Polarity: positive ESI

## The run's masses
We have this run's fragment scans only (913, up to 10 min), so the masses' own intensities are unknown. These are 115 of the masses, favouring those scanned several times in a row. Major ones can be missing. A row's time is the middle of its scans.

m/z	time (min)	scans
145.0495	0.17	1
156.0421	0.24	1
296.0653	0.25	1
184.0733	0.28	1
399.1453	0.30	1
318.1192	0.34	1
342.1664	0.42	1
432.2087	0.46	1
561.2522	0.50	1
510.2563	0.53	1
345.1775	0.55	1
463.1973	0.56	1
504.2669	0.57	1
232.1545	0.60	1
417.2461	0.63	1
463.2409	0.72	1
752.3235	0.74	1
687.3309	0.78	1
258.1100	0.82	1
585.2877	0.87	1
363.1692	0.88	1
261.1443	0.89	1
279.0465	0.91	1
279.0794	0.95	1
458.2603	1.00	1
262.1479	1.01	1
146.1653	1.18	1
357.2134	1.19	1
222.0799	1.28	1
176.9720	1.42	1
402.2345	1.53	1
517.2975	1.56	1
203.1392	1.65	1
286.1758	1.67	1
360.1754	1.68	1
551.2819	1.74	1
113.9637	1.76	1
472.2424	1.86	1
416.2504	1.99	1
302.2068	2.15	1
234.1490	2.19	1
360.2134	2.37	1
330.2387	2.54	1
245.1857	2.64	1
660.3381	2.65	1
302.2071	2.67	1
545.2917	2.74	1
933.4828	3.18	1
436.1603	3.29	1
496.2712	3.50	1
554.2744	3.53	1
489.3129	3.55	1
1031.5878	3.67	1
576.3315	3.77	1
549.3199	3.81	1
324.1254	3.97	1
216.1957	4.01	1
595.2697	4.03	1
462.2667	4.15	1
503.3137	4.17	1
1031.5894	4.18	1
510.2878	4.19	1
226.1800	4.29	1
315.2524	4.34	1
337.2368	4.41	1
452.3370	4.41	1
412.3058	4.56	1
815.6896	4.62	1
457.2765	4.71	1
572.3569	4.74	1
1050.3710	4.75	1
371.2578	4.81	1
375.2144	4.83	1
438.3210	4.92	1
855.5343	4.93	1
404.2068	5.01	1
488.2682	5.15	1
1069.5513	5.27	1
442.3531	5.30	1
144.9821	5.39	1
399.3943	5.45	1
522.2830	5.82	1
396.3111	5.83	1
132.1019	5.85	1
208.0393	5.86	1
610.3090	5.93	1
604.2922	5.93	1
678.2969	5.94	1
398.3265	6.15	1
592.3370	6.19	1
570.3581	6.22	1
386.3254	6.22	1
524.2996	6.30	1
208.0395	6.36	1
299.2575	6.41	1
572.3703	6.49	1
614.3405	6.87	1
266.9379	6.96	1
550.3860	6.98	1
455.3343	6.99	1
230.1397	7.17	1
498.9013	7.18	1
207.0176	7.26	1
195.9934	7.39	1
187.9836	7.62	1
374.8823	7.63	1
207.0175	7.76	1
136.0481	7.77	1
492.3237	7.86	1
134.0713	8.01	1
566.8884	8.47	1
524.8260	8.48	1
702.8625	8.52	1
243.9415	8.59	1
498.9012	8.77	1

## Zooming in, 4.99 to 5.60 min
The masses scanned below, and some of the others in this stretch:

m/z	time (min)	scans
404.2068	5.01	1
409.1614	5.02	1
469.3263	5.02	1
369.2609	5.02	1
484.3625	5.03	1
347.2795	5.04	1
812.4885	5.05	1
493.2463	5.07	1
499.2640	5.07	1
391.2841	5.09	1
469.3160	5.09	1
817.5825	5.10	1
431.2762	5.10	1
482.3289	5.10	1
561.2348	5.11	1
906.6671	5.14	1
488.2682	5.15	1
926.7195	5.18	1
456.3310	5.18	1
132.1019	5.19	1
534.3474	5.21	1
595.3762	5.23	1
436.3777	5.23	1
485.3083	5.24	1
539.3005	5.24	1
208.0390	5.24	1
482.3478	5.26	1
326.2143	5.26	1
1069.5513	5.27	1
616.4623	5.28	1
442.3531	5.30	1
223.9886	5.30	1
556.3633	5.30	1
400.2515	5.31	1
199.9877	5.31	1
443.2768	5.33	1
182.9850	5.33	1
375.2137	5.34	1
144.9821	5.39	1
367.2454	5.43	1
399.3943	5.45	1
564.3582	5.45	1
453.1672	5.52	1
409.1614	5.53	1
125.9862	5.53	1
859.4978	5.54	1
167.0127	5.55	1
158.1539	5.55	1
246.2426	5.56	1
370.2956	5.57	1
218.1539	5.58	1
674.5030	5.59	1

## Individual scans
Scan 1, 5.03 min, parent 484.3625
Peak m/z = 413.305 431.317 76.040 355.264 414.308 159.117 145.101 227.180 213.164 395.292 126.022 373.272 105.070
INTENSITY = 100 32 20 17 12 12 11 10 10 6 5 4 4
The ion is C27H50NO6+. Estimated probability 1.00.
Peak formulas, by exact mass:
  105.070 C8H9+
  145.101 C11H13+
  159.117 C12H15+
  213.164 C16H21+
  227.180 C17H23+
  355.264 C24H35O2+
  373.272 C24H37O3+
  413.305 C27H41O3+
  431.317 C27H43O4+ loss of 2 H2O + NH3

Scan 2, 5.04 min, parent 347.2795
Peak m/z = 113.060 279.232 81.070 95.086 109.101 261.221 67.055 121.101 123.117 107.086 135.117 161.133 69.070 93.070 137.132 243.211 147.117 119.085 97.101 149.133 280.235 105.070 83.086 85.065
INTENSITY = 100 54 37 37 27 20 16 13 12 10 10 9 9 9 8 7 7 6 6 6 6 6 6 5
Likely formula C19H38O5 ([M+H]+, ion C19H39O5+). Estimated probability 0.98. Likely class: Fatty Acyls.
Peak formulas, by exact mass:
  67.055 C5H7+
  69.070 C5H9+
  81.070 C6H9+
  83.086 C6H11+
  85.065 C5H9O+
  93.070 C7H9+
  95.086 C7H11+
  97.101 C7H13+
  105.070 C8H9+
  107.086 C8H11+
  109.101 C8H13+
  113.060 C6H9O2+
  119.085 C9H11+
  121.101 C9H13+
  123.117 C9H15+
  135.117 C10H15+
  137.132 C10H17+
  147.117 C11H15+
  149.133 C11H17+
  161.133 C12H17+
  243.211 C18H27+
  261.221 C18H29O+
  279.232 C18H31O2+

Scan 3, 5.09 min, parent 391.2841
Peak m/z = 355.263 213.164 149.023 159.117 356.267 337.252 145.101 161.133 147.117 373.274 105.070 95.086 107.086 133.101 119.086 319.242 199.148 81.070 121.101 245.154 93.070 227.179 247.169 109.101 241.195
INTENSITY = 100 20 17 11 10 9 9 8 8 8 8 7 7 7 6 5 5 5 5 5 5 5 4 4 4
[M+H-H2O]+ of cholic acid (C24H40O5); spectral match. OC(=O)CCC(C)C1CCC2C3C(O)CC4CC(O)CCC4(C)C3CC(O)C12C Could also be CC(CCC(=O)O)C1CCC2(O)C3C(O)CC4CC(O)CCC4(C)C3CCC12C.
Peak formulas, by exact mass:
  81.070 C6H9+
  93.070 C7H9+
  95.086 C7H11+
  105.070 C8H9+
  107.086 C8H11+
  109.101 C8H13+
  119.086 C9H11+
  121.101 C9H13+
  133.101 C10H13+
  145.101 C11H13+
  147.117 C11H15+
  149.023 C8H5O3+
  159.117 C12H15+
  161.133 C12H17+
  199.148 C15H19+
  213.164 C16H21+
  227.179 C17H23+
  241.195 C18H25+
  245.154 C16H21O2+
  319.242 C24H31+
  337.252 C24H33O+ loss of 3 H2O
  355.263 C24H35O2+ loss of 2 H2O
  373.274 C24H37O3+ loss of H2O

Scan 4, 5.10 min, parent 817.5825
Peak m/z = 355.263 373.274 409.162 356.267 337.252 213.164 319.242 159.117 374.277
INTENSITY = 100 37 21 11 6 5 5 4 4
The ion is C48H81O10+. Estimated probability 1.00.
Peak formulas, by exact mass:
  159.117 C12H15+
  213.164 C16H21+
  319.242 C24H31+
  337.252 C24H33O+
  355.263 C24H35O2+
  373.274 C24H37O3+

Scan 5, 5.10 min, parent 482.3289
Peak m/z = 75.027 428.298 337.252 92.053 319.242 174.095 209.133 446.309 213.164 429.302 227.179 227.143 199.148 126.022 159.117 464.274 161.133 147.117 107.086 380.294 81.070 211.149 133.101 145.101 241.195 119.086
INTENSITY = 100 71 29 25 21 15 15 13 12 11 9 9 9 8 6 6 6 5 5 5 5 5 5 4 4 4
Likely formula C27H47NO4S ([M+H]+, ion C27H48NO4S+). Estimated probability 0.97.
Candidates for C27H47NO4S [M+H]+, with the chance of each:
  CSCCNC(=O)CCC(C)C1CCC2C3C(O)CC4CC(O)CCC4(C)C3CC(O)C12C, p=0.45
  CSCCNC(=O)CCC(C)C1CCC2C3C(O)C(O)C4CC(O)CCC4(C)C3CCC12C, p=0.14
  CSCCNC(=O)CCC(C)C1C(O)CC2C3C(O)CC4CC(O)CCC4(C)C3CCC21C (in silico), p=0.03
  none of these, p=0.38
Peak formulas, by exact mass:
  75.027 C3H7S+
  81.070 C6H9+
  92.053 C3H10NS+
  107.086 C8H11+
  119.086 C9H11+
  126.022 C2H8NO3S+
  133.101 C10H13+
  145.101 C11H13+
  147.117 C11H15+
  159.117 C12H15+
  161.133 C12H17+
  174.095 C8H16NOS+
  199.148 C15H19+
  209.133 C16H17+
  211.149 C16H19+
  213.164 C16H21+
  227.143 C16H19O+
  227.179 C17H23+
  241.195 C18H25+
  319.242 C24H31+
  337.252 C24H33O+
  380.294 C26H38NO+
  428.298 C27H42NOS+ loss of 3 H2O
  446.309 C27H44NO2S+ loss of 2 H2O

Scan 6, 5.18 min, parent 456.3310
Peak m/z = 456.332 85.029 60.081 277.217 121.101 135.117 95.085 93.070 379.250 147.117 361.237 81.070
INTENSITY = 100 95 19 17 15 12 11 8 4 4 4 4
acylcarnitine; CAR 18:2;O2; C25H45NO6; [M+H]+.
Peak formulas, by exact mass:
  60.081 C3H10N+
  81.070 C6H9+
  85.029 C4H5O2+
  93.070 C7H9+
  95.085 C7H11+
  121.101 C9H13+
  135.117 C10H15+
  147.117 C11H15+
  277.217 C18H29O2+
  361.237 C22H33O4+
  456.332 C25H46NO6+ (precursor)

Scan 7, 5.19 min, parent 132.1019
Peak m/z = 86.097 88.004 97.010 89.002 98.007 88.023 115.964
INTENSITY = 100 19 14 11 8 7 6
Likely formula C6H13NO2 ([M+H]+, ion C6H14NO2+). Estimated probability 0.99. Likely class: Carboxylic acids and derivatives.
Candidates for C6H13NO2 [M+H]+, with the chance of each:
  Leucine, CC(C)CC(N)C(=O)O, p=0.13
  Isoleucine, CCC(C)C(N)C(=O)O, p=0.06
  Norleucine, CCCCC(N)C(=O)O, p=0.04
  none of these, p=0.77
Peak formulas, by exact mass:
  86.097 C5H12N+ loss of CH2O2

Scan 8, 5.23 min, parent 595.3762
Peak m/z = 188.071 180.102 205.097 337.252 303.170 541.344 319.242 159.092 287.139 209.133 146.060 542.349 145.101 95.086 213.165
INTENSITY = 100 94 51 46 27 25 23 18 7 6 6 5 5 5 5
C35H50N2O6, [M+H]+: Trp-CA or an isomer (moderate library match). CC(CCC(=O)NC(Cc1c[nH]c2ccccc12)C(=O)O)C1CCC2C3C(O)CC4CC(O)CCC4(C)C3CC(O)C12C Could also be Trp-bMCA (CC(CCC(=O)NC(Cc1c[nH]c2ccccc12)C(=O)O)C1CCC2C3C(O)C(O)C4CC(O)CCC4(C)C3CCC12C).
Peak formulas, by exact mass:
  95.086 C7H11+
  145.101 C11H13+
  146.060 C9H8NO+
  159.092 C10H11N2+
  188.071 C11H10NO2+
  205.097 C11H13N2O2+
  209.133 C16H17+
  287.139 C16H19N2O3+
  319.242 C24H31+
  337.252 C24H33O+
  541.344 C35H45N2O3+ loss of 3 H2O

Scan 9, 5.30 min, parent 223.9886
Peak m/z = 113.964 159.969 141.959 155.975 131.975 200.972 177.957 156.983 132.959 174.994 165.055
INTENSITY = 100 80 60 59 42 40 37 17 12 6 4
Reads as inorganic or metal-containing ion. Estimated probability 0.80.

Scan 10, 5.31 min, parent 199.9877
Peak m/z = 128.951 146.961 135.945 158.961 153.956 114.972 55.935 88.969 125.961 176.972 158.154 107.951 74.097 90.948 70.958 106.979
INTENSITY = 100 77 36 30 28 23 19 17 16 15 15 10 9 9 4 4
Reads as inorganic or metal-containing ion. Estimated probability 0.80.

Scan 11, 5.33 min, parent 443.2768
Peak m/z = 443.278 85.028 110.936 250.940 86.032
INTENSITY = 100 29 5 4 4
[M+Na]+ of C25H40O5; best candidate, uncertain: COC(=O)CCC(C)C1CCC2C3C(=O)CC4CC(O)CCC4(C)C3CC(O)C12C. Estimated probability 0.53. Likely class: Steroids and steroid derivatives. This ion alone may not settle the call.
Peak formulas, by exact mass:
  85.028 C4H5O2+
  443.278 C25H40NaO5+ (precursor)

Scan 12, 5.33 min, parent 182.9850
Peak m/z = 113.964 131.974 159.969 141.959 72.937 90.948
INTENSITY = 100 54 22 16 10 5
Reads as inorganic or metal-containing ion. Estimated probability 0.80.

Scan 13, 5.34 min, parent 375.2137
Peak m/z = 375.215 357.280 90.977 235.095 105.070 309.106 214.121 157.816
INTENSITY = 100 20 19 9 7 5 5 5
Likely formula C20H32O5 ([M+Na]+, ion C20H32NaO5+).

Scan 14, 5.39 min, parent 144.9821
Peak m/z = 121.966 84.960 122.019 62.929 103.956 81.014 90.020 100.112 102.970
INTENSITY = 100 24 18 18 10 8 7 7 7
Reads as inorganic or metal-containing ion. Estimated probability 0.80.

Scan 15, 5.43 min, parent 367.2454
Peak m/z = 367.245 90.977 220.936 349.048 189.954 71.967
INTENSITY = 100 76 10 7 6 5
Best ion formula, uncertain: C19H36NaO5+. This ion alone may not settle the call.

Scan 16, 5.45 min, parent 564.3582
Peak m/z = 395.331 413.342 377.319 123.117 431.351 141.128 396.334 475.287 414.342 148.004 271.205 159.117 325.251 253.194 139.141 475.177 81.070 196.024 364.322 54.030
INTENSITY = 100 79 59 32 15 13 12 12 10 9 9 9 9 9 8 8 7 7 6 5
Likely formula C28H50O8S ([M+NH4]+, ion C28H54NO8S+).

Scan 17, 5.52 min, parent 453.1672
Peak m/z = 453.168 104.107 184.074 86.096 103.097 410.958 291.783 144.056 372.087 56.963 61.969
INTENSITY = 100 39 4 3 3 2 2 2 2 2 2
Best ion formula, uncertain: C24H30KO6+. This ion alone may not settle the call.

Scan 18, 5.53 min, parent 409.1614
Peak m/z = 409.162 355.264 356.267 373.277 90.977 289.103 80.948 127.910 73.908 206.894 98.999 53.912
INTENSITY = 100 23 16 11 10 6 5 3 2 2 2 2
The ion is C22H26NaO6+. This ion alone may not settle the call.

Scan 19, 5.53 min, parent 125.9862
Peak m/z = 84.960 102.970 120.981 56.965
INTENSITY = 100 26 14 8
Probably not a sample metabolite as such: calcium adduct ion, CaC3H4NO2+. Estimated probability 0.65.

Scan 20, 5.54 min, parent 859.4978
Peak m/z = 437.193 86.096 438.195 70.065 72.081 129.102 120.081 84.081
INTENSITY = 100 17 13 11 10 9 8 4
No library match. Formula: undetermined. Small ions: 129.102 C6H13N2O+, 120.081 C8H10N+, 86.096 C5H12N+, 72.081 C4H10N+, 70.065 C4H8N+. Possible markers: 86.096 (leucine or isoleucine immonium).

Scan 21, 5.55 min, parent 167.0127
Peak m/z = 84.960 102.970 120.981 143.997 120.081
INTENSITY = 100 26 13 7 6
Reads as inorganic or metal-containing ion. Estimated probability 0.80.

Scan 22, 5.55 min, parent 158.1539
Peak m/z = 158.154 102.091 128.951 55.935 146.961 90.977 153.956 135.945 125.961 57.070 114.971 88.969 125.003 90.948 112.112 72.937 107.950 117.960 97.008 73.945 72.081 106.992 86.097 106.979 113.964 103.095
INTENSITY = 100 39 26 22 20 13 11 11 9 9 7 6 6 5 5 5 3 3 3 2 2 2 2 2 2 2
Likely formula C9H19NO ([M+H]+, ion C9H20NO+).

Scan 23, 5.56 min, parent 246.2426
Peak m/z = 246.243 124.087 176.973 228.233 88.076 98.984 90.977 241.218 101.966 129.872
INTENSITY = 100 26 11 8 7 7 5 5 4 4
The ion is C14H32NO2+.

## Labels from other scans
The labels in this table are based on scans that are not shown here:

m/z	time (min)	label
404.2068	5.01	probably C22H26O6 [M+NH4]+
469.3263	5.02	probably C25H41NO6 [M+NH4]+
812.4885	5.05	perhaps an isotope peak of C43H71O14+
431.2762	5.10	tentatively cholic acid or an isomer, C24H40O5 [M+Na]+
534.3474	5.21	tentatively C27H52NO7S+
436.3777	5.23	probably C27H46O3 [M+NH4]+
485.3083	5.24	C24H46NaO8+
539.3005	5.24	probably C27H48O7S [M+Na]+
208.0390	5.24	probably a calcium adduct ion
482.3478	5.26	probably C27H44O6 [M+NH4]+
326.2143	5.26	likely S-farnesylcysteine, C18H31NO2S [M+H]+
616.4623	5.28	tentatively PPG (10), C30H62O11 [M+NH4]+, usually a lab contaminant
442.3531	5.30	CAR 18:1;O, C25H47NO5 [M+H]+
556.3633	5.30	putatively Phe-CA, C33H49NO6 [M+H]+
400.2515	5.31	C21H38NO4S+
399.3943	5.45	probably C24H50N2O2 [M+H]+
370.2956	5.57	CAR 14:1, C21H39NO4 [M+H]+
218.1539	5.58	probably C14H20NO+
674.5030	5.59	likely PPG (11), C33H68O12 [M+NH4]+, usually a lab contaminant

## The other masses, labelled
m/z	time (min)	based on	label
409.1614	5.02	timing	probably [M+Na]+ of the molecule that gives 404.2068 (C22H26O6)
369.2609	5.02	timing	probably [M+Na]+ of the molecule that gives 347.2795 (C19H38O5)
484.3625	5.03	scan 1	C27H50NO6+
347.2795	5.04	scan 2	probably C19H38O5 [M+H]+
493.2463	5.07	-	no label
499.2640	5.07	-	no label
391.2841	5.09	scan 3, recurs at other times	putatively cholic acid or an isomer, C24H40O5 [M+H-H2O]+ (perhaps background, or a peak's tail)
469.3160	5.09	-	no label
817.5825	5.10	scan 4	C48H81O10+
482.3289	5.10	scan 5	probably C27H47NO4S [M+H]+
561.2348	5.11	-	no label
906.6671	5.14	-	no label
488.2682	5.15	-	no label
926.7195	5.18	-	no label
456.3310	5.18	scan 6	CAR 18:2;O2, C25H45NO6 [M+H]+
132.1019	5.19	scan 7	probably C6H13NO2 [M+H]+
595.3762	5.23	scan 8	tentatively Trp-CA or an isomer, C35H50N2O6 [M+H]+
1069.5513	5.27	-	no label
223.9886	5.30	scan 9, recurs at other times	probably an inorganic or metal-containing ion (perhaps background, or a peak's tail)
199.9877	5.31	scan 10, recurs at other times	probably an inorganic or metal-containing ion (perhaps background, or a peak's tail)
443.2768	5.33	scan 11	tentatively COC(=O)CCC(C)C1CCC2C3C(=O)CC4CC(O)CCC4(C)C3CC(O)C12C, C25H40O5 [M+Na]+
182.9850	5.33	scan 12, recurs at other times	probably an inorganic or metal-containing ion (perhaps background, or a peak's tail)
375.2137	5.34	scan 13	probably C20H32O5 [M+Na]+
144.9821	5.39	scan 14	probably an inorganic or metal-containing ion
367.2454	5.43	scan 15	tentatively C19H36NaO5+
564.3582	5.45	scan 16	probably C28H50O8S [M+NH4]+
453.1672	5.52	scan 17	tentatively C24H30KO6+
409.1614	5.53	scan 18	probably C22H26NaO6+
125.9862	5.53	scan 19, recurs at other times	probably a calcium adduct ion (perhaps background, or a peak's tail)
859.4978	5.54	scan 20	no label
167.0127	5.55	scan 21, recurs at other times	probably an inorganic or metal-containing ion (perhaps background, or a peak's tail)
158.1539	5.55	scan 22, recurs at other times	probably C9H19NO [M+H]+ (perhaps background, or a peak's tail)
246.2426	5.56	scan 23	probably C14H32NO2+

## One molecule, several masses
- At 5.01 min, 2 masses probably come from one molecule, C22H26O6: 404.2068 [M+NH4]+ and 409.1614 [M+Na]+.
- At 5.04 min, 2 masses probably come from one molecule, C19H38O5: 347.2795 [M+H]+ and 369.2609 [M+Na]+.